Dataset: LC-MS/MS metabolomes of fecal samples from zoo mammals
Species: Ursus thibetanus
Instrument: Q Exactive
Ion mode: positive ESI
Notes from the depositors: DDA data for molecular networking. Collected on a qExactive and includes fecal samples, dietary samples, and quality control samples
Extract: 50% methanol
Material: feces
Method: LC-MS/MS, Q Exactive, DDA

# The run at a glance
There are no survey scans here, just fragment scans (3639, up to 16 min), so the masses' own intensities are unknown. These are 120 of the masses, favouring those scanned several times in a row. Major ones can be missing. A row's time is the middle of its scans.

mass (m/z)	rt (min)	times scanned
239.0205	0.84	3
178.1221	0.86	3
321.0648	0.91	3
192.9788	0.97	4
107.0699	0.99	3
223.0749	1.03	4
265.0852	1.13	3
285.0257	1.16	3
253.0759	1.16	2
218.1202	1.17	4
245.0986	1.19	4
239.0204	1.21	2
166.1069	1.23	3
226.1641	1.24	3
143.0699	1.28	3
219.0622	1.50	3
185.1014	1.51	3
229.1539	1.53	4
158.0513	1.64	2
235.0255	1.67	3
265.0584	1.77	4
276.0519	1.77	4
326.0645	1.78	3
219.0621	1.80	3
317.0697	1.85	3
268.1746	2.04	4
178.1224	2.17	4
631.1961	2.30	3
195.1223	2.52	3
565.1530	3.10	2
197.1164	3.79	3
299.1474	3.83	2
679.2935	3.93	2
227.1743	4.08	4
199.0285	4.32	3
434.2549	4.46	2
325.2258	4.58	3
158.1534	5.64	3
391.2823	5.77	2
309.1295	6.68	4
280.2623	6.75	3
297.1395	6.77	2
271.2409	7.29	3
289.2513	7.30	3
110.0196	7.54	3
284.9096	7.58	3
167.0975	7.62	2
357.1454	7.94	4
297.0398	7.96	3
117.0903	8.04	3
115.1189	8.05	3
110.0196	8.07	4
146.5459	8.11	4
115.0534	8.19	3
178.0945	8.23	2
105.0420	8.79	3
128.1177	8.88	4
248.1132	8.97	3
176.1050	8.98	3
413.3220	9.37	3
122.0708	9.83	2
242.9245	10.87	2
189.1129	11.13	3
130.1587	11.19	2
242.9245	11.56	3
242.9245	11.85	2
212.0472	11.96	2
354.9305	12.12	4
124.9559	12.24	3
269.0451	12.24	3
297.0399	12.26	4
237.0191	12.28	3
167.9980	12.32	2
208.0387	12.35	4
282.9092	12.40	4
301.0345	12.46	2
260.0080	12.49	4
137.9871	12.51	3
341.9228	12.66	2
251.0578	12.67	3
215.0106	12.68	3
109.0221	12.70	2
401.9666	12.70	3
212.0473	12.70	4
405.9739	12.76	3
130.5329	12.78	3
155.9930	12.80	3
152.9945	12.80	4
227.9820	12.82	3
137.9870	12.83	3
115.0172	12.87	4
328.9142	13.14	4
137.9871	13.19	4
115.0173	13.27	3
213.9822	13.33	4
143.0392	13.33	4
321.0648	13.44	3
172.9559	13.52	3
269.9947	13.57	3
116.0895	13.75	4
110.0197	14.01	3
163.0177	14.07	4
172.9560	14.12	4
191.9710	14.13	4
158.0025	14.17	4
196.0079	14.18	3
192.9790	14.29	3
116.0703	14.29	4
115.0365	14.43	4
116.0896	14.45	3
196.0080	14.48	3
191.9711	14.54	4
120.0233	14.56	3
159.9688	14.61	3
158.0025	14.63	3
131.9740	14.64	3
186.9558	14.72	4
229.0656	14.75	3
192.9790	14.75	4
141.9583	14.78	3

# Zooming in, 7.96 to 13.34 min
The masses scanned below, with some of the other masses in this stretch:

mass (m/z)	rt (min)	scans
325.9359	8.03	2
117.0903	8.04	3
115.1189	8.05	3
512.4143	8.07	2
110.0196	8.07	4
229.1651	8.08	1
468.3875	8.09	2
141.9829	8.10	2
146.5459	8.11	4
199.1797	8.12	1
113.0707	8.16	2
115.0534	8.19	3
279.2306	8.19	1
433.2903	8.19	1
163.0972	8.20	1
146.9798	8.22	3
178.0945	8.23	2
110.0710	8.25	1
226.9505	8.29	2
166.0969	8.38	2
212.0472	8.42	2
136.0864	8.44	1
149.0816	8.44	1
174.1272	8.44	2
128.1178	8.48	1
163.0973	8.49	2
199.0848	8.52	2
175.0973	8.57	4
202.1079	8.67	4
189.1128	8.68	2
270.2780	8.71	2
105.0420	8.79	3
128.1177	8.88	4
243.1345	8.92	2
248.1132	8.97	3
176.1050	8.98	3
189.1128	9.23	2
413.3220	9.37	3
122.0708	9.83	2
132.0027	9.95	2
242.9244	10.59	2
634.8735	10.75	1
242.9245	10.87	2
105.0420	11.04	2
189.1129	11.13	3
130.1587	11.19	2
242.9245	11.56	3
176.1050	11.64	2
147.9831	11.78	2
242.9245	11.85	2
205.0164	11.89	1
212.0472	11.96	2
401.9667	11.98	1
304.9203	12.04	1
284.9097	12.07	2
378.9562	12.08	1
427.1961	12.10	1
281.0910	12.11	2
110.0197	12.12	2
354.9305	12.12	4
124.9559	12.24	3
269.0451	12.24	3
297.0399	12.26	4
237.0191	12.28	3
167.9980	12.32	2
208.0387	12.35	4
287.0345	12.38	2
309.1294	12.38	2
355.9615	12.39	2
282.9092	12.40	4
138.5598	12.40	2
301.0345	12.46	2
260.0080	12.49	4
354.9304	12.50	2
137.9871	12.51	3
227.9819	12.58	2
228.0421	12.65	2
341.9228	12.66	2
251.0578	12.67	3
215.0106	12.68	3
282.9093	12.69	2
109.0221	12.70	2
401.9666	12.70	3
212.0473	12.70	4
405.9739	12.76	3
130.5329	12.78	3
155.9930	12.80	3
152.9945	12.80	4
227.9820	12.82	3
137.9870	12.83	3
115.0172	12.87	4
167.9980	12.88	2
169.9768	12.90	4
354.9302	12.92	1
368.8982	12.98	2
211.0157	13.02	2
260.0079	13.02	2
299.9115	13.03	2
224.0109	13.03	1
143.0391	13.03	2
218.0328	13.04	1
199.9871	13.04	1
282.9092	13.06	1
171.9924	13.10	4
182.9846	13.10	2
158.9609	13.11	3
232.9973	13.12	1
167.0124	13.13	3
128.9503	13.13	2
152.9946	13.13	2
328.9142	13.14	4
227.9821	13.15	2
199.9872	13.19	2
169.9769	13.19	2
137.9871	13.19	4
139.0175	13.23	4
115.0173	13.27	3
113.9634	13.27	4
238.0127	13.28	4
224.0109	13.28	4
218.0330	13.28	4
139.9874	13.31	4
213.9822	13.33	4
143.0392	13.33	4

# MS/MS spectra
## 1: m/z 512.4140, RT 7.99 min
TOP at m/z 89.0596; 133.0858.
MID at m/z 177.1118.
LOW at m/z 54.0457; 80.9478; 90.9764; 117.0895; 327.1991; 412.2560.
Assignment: Ion C26H58NO8+, likely [M+NH4]+ of C26H54O8; structure open.
Annotated peaks:
- 89.0596 C4H9O2+
- 133.0858 C6H13O3+
- 177.1118 C8H17O4+

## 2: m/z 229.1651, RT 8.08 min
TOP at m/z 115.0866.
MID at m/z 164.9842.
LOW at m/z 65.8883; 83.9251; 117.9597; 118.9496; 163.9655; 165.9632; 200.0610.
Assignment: Composition C10H21N4O2+; not identified further.
Annotated peaks:
- 115.0866 C5H11N2O+

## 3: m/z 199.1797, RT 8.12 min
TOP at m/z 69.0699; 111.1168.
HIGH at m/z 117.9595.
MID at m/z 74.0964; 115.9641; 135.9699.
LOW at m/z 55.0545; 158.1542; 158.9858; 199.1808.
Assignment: Ion C11H23N2O+, likely [M+H]+ of C11H22N2O; structure open.
Annotated peaks:
- 55.0545 C4H7+
- 69.0699 C5H9+
- 74.0964 C4H12N+
- 111.1168 C8H15+ (loss of C3H8N2O)
- 158.1542 C9H20NO+ (loss of C2H3N)
- 199.1808 precursor

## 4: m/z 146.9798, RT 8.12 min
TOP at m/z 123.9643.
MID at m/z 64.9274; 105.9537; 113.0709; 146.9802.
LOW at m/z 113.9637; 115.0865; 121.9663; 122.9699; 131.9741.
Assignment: Reads as inorganic or metal-containing ion.

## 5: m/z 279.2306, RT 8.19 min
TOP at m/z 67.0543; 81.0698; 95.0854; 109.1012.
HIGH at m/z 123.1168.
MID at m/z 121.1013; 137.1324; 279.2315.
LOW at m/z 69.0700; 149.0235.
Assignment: Composition C18H31O2+; not identified further.
Annotated peaks:
- 67.0543 C5H7+
- 69.0700 C5H9+
- 81.0698 C6H9+
- 95.0854 C7H11+
- 109.1012 C8H13+
- 121.1013 C9H13+
- 123.1168 C9H15+
- 137.1324 C10H17+
- 279.2315 precursor

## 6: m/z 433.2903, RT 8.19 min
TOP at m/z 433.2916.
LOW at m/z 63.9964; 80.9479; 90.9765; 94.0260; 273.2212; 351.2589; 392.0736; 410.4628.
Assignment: Ion formula probably C24H42NaO5+. A better scan would help confirm this.

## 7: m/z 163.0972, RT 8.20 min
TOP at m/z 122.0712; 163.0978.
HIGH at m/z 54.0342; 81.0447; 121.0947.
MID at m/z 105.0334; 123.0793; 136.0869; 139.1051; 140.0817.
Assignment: Composition C8H11N4+; not identified further.
Annotated peaks:
- 54.0342 C3H4N+
- 81.0447 C4H5N2+ (loss of C4H6N2)
- 122.0712 C6H8N3+ (loss of C2H3N)
- 123.0793 C6H9N3+•
- 136.0869 C7H10N3+ (loss of HCN)
- 163.0978 precursor

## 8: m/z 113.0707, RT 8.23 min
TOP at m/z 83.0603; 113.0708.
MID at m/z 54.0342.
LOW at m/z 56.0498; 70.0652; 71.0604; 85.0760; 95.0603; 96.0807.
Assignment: Composition C5H9N2O+; not identified further.
Annotated peaks:
- 54.0342 C3H4N+ (loss of C2H5NO)
- 56.0498 C3H6N+ (loss of C2H3NO)
- 70.0652 C4H8N+ (loss of HNCO)
- 71.0604 C3H7N2+ (loss of C2H2O)
- 83.0603 C4H7N2+ (loss of CH2O)
- 85.0760 C4H9N2+ (loss of CO)
- 95.0603 C5H7N2+ (loss of H2O)
- 113.0708 precursor

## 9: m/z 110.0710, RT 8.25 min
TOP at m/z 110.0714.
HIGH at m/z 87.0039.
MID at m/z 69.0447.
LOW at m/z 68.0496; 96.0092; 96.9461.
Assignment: Composition C5H8N3+; not identified further. A better scan would help confirm this.

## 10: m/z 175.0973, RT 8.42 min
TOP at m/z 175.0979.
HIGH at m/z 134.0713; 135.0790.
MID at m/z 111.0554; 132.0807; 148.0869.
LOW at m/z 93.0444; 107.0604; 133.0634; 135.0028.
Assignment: Composition C9H11N4+; not identified further.
Annotated peaks:
- 93.0444 C5H5N2+ (loss of C4H6N2)
- 107.0604 C6H7N2+ (loss of C3H4N2)
- 133.0634 C7H7N3+•
- 134.0713 C7H8N3+ (loss of C2H3N)
- 135.0790 C7H9N3+•
- 148.0869 C8H10N3+ (loss of HCN)
- 175.0979 precursor

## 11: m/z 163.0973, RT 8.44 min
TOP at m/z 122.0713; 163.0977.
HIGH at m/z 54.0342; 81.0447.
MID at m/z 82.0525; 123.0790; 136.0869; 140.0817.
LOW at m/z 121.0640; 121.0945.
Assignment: Composition C8H11N4+; not identified further.
Annotated peaks:
- 54.0342 C3H4N+
- 81.0447 C4H5N2+ (loss of C4H6N2)
- 122.0713 C6H8N3+ (loss of C2H3N)
- 123.0790 C6H9N3+•
- 136.0869 C7H10N3+ (loss of HCN)
- 163.0977 precursor

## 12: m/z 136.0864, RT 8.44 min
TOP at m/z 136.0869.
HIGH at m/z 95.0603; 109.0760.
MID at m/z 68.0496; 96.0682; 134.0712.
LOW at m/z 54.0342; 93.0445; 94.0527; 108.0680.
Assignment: Composition C7H10N3+; not identified further.
Annotated peaks:
- 54.0342 C3H4N+ (loss of C4H6N2)
- 68.0496 C4H6N+ (loss of C3H4N2)
- 93.0445 C5H5N2+ (loss of C2H5N)
- 94.0527 C5H6N2+•
- 95.0603 C5H7N2+ (loss of C2H3N)
- 108.0680 C6H8N2+•
- 109.0760 C6H9N2+ (loss of HCN)
- 136.0869 precursor

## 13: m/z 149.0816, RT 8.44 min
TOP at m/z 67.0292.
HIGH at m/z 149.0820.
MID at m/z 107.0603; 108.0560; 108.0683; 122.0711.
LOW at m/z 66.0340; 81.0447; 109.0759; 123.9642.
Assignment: Composition C7H9N4+; not identified further.
Annotated peaks:
- 66.0340 C4H4N+ (loss of C3H5N3)
- 67.0292 C3H3N2+ (loss of C4H6N2)
- 81.0447 C4H5N2+ (loss of C3H4N2)
- 107.0603 C6H7N2+ (loss of CH2N2)
- 108.0560 C5H6N3+ (loss of C2H3N)
- 108.0683 C6H8N2+•
- 109.0759 C6H9N2+ (loss of CN2)
- 122.0711 C6H8N3+ (loss of HCN)
- 149.0820 precursor

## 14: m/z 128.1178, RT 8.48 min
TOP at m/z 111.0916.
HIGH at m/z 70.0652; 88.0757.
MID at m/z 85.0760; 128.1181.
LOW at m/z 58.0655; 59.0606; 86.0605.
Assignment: Composition C6H14N3+; not identified further.
Candidates for C6H13N3 [M+H]+, with the chance of each:
- 2-(2-methyl-4,5-dihydroimidazol-1-yl)ethanamine, CC1=NCCN1CCN: 0.10
- something else: 0.90
Annotated peaks:
- 58.0655 C3H8N+ (loss of C3H6N2)
- 59.0606 C2H7N2+ (loss of C4H7N)
- 70.0652 C4H8N+ (loss of C2H6N2)
- 85.0760 C4H9N2+ (loss of C2H5N)
- 111.0916 C6H11N2+ (loss of NH3)
- 128.1181 precursor

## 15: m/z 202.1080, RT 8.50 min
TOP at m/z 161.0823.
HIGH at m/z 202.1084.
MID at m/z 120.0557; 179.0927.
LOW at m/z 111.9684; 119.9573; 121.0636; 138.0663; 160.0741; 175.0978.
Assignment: Composition C10H12N5+; not identified further.
Annotated peaks:
- 120.0557 C6H6N3+ (loss of C4H6N2)
- 161.0823 C8H9N4+ (loss of C2H3N)
- 202.1084 precursor

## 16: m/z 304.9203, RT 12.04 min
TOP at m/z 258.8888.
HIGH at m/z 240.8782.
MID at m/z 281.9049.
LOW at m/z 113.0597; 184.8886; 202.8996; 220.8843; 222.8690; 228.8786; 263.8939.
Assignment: Reads as inorganic or metal-containing ion.

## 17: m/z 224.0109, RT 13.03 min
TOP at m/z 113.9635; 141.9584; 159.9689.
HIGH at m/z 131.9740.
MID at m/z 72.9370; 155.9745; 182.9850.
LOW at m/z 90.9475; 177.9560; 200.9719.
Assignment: Reads as inorganic or metal-containing ion.

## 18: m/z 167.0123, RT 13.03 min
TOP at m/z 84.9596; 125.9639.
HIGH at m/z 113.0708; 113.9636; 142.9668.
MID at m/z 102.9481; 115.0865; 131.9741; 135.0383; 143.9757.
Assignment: Reads as inorganic or metal-containing ion.

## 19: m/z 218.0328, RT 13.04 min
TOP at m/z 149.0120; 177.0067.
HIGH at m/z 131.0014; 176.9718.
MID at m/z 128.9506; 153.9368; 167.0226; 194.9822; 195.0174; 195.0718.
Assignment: Reads as metal adduct ion. A better scan would help confirm this.

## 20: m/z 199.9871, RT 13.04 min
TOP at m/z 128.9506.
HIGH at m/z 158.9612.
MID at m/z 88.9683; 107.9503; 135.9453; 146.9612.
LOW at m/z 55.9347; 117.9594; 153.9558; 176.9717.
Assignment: Reads as inorganic or metal-containing ion.

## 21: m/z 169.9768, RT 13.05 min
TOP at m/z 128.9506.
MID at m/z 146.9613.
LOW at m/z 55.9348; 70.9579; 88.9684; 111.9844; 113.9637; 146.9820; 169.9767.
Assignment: Reads as inorganic or metal-containing ion.

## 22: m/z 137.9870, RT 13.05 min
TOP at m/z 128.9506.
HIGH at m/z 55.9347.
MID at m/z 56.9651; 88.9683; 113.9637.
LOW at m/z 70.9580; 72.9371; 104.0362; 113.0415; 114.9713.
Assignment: Reads as inorganic or metal-containing ion.

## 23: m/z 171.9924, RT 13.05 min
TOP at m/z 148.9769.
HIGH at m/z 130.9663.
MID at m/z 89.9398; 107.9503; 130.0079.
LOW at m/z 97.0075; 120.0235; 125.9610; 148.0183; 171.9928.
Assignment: Reads as inorganic or metal-containing ion.

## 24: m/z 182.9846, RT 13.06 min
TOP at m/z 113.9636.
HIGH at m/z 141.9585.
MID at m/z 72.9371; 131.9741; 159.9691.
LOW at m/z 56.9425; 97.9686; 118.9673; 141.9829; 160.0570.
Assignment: Reads as inorganic or metal-containing ion.

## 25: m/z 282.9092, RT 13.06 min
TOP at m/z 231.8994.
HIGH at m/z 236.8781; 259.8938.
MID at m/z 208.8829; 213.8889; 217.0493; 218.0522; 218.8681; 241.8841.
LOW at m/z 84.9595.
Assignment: Reads as inorganic or metal-containing ion.

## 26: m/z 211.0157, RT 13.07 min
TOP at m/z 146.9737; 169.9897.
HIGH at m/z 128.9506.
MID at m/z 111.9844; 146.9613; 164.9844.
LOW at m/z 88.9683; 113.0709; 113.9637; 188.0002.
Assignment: Reads as inorganic or metal-containing ion.

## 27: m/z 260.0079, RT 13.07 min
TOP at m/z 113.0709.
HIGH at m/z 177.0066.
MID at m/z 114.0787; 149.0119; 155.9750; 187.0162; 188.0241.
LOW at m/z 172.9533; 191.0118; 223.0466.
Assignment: Reads as inorganic or metal-containing ion. A better scan would help confirm this.

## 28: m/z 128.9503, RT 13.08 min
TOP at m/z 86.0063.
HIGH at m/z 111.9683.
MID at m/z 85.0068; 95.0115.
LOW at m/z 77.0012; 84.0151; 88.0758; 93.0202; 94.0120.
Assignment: Reads as inorganic or metal-containing ion. A better scan would help confirm this.

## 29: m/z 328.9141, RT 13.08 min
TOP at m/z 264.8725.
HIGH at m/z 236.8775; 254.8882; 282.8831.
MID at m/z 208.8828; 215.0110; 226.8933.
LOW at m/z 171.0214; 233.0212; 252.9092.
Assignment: Reads as inorganic or metal-containing ion.

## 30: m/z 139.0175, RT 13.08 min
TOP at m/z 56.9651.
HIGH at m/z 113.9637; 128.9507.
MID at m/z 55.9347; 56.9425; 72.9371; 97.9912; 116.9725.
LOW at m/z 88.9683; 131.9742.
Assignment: Reads as inorganic or metal-containing ion.

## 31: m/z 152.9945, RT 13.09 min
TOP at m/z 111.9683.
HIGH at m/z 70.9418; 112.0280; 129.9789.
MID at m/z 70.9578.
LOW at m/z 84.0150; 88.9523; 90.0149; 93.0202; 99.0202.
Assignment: Reads as inorganic or metal-containing ion. A better scan would help confirm this.

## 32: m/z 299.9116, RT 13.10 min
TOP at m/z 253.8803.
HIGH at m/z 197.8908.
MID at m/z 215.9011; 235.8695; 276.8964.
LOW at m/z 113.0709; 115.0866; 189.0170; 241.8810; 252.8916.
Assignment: Reads as inorganic or metal-containing ion.

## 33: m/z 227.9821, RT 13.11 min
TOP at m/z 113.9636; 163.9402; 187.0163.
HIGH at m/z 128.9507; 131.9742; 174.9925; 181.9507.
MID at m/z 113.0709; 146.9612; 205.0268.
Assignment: Reads as inorganic or metal-containing ion.

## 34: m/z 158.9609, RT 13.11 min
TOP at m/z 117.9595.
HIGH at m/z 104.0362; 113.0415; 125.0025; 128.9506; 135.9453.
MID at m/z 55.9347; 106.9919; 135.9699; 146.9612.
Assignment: Reads as inorganic or metal-containing ion. A better scan would help confirm this.

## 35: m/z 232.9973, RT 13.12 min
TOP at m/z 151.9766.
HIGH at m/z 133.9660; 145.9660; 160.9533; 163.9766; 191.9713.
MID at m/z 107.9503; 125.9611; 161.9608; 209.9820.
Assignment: Reads as inorganic or metal-containing ion.

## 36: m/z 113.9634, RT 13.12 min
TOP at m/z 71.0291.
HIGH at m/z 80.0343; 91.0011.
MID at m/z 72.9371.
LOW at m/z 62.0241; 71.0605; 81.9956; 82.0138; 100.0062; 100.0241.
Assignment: Reads as iron adduct ion (FeC2H4NO+). A better scan would help confirm this.

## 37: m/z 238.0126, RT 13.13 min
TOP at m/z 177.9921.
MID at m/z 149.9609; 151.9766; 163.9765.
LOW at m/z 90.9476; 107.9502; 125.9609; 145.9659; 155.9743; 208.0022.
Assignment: Reads as inorganic or metal-containing ion.

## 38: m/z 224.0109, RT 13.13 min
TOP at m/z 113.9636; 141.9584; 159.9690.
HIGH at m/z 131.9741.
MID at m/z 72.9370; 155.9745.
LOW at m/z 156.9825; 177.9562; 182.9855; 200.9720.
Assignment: Reads as inorganic or metal-containing ion.

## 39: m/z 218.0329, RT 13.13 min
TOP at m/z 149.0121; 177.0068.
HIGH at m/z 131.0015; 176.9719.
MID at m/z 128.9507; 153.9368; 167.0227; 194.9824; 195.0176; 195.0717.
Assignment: Reads as metal adduct ion. A better scan would help confirm this.

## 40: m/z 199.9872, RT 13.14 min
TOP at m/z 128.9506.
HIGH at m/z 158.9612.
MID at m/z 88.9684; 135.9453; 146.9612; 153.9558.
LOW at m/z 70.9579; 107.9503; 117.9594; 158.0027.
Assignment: Reads as inorganic or metal-containing ion.

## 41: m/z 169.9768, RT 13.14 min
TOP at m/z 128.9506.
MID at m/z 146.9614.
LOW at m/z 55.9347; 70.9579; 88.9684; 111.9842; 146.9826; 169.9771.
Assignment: Reads as inorganic or metal-containing ion.

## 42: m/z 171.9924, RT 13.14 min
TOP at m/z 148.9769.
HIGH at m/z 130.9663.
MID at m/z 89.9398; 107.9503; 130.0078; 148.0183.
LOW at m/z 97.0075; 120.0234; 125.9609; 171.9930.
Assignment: Reads as inorganic or metal-containing ion.

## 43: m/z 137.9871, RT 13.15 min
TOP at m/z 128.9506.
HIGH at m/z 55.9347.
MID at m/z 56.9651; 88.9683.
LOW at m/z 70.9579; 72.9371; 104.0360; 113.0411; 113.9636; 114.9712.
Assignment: Reads as inorganic or metal-containing ion.

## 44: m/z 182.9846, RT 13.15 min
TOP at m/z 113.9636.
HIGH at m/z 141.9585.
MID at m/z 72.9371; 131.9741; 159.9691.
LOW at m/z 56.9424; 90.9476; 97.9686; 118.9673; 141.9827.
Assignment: Reads as inorganic or metal-containing ion.

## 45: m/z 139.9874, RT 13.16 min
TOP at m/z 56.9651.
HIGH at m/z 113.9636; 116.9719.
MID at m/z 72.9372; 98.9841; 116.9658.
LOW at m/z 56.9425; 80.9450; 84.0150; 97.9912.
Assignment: Reads as inorganic or metal-containing ion.

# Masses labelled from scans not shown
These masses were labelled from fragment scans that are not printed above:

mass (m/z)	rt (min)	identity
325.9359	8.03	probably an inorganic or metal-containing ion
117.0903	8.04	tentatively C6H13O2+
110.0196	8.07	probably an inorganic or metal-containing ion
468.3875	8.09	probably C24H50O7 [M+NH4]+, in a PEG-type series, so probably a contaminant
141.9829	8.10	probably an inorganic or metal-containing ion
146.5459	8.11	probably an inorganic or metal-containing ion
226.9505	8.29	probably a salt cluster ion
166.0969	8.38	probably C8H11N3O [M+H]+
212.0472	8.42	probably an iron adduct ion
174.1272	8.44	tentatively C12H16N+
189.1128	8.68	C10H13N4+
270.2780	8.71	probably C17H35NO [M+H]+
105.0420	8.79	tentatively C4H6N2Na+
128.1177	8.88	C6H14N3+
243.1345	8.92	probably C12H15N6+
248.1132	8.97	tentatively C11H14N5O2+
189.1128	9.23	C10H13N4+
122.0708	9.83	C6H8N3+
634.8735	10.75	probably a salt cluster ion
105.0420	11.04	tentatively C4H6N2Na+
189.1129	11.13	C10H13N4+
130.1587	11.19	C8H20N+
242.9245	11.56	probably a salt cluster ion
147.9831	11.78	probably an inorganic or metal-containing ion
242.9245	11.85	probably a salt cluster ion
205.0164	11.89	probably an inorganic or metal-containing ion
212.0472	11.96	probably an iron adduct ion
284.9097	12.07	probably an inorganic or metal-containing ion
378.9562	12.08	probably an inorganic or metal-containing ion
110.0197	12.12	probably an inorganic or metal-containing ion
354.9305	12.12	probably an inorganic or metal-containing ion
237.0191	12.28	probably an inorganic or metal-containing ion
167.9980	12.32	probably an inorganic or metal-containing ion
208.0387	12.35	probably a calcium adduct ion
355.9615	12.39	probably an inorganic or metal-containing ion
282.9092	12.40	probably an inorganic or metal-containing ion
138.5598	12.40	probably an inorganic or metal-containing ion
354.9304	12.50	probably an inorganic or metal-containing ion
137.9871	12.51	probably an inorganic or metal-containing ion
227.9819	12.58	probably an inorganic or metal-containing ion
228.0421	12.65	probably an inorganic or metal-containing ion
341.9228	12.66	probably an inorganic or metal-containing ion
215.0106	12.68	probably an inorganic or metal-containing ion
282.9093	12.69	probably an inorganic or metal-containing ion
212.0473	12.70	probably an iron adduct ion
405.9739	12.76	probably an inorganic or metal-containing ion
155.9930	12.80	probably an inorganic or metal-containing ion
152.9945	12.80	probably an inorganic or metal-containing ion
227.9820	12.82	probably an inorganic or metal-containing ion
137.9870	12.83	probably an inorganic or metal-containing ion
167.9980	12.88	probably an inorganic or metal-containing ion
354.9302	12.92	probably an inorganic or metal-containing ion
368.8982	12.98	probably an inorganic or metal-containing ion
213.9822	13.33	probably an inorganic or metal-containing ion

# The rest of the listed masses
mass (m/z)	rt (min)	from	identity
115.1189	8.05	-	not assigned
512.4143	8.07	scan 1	probably C26H54O8 [M+NH4]+, in a PEG-type series, so probably a contaminant
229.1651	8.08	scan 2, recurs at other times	C10H21N4O2+ (perhaps background, or a peak's tail)
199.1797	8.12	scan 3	probably C11H22N2O [M+H]+
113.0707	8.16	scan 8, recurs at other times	C5H9N2O+ (perhaps background, or a peak's tail)
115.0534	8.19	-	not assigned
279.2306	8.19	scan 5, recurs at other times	C18H31O2+ (perhaps background, or a peak's tail)
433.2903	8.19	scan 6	tentatively C24H42NaO5+
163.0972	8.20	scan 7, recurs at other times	C8H11N4+ (perhaps background, or a peak's tail)
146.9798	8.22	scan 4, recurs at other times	probably an inorganic or metal-containing ion (perhaps background, or a peak's tail)
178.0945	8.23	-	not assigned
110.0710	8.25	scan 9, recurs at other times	probably C5H8N3+ (perhaps background, or a peak's tail)
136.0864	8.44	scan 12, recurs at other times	C7H10N3+ (perhaps background, or a peak's tail)
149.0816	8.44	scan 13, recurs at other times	C7H9N4+ (perhaps background, or a peak's tail)
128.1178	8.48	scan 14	C6H14N3+
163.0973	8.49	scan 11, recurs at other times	C8H11N4+ (perhaps background, or a peak's tail)
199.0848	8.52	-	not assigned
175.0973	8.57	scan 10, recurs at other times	C9H11N4+ (perhaps background, or a peak's tail)
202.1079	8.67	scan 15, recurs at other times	C10H12N5+ (perhaps background, or a peak's tail)
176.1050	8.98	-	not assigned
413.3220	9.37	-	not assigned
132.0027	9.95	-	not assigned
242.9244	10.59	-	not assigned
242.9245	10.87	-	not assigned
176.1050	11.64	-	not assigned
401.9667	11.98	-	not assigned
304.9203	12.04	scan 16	probably an inorganic or metal-containing ion
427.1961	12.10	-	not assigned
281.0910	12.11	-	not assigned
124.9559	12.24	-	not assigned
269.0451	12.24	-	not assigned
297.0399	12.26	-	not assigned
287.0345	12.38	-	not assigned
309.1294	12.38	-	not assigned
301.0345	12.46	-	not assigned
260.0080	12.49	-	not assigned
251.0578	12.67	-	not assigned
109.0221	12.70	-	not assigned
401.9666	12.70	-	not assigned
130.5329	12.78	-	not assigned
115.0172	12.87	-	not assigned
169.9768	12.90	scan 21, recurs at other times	probably an inorganic or metal-containing ion (perhaps background, or a peak's tail)
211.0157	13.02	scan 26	probably an inorganic or metal-containing ion
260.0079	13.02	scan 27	probably an inorganic or metal-containing ion
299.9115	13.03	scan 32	probably an inorganic or metal-containing ion
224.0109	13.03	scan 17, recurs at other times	probably an inorganic or metal-containing ion (perhaps background, or a peak's tail)
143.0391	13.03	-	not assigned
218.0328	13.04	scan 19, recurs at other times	probably a metal adduct ion (perhaps background, or a peak's tail)
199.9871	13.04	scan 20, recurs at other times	probably an inorganic or metal-containing ion (perhaps background, or a peak's tail)
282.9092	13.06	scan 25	probably an inorganic or metal-containing ion
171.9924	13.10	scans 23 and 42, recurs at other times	probably an inorganic or metal-containing ion (perhaps background, or a peak's tail)
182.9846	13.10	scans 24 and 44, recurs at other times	probably an inorganic or metal-containing ion (perhaps background, or a peak's tail)
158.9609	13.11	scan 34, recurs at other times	probably an inorganic or metal-containing ion (perhaps background, or a peak's tail)
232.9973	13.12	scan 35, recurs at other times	probably an inorganic or metal-containing ion (perhaps background, or a peak's tail)
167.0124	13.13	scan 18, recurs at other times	probably an inorganic or metal-containing ion (perhaps background, or a peak's tail)
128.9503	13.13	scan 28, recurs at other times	probably an inorganic or metal-containing ion (perhaps background, or a peak's tail)
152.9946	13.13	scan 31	probably an inorganic or metal-containing ion
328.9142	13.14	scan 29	probably an inorganic or metal-containing ion
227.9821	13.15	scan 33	probably an inorganic or metal-containing ion
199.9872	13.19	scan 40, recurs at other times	probably an inorganic or metal-containing ion (perhaps background, or a peak's tail)
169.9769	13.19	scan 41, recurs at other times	probably an inorganic or metal-containing ion (perhaps background, or a peak's tail)
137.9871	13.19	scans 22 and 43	probably an inorganic or metal-containing ion
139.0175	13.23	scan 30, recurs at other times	probably an inorganic or metal-containing ion (perhaps background, or a peak's tail)
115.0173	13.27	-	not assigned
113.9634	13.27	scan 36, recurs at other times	probably an iron adduct ion (perhaps background, or a peak's tail)
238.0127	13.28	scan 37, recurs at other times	probably an inorganic or metal-containing ion (perhaps background, or a peak's tail)
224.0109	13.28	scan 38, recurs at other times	probably an inorganic or metal-containing ion (perhaps background, or a peak's tail)
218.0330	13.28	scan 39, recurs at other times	probably a metal adduct ion (perhaps background, or a peak's tail)
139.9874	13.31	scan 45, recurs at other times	probably an inorganic or metal-containing ion (perhaps background, or a peak's tail)
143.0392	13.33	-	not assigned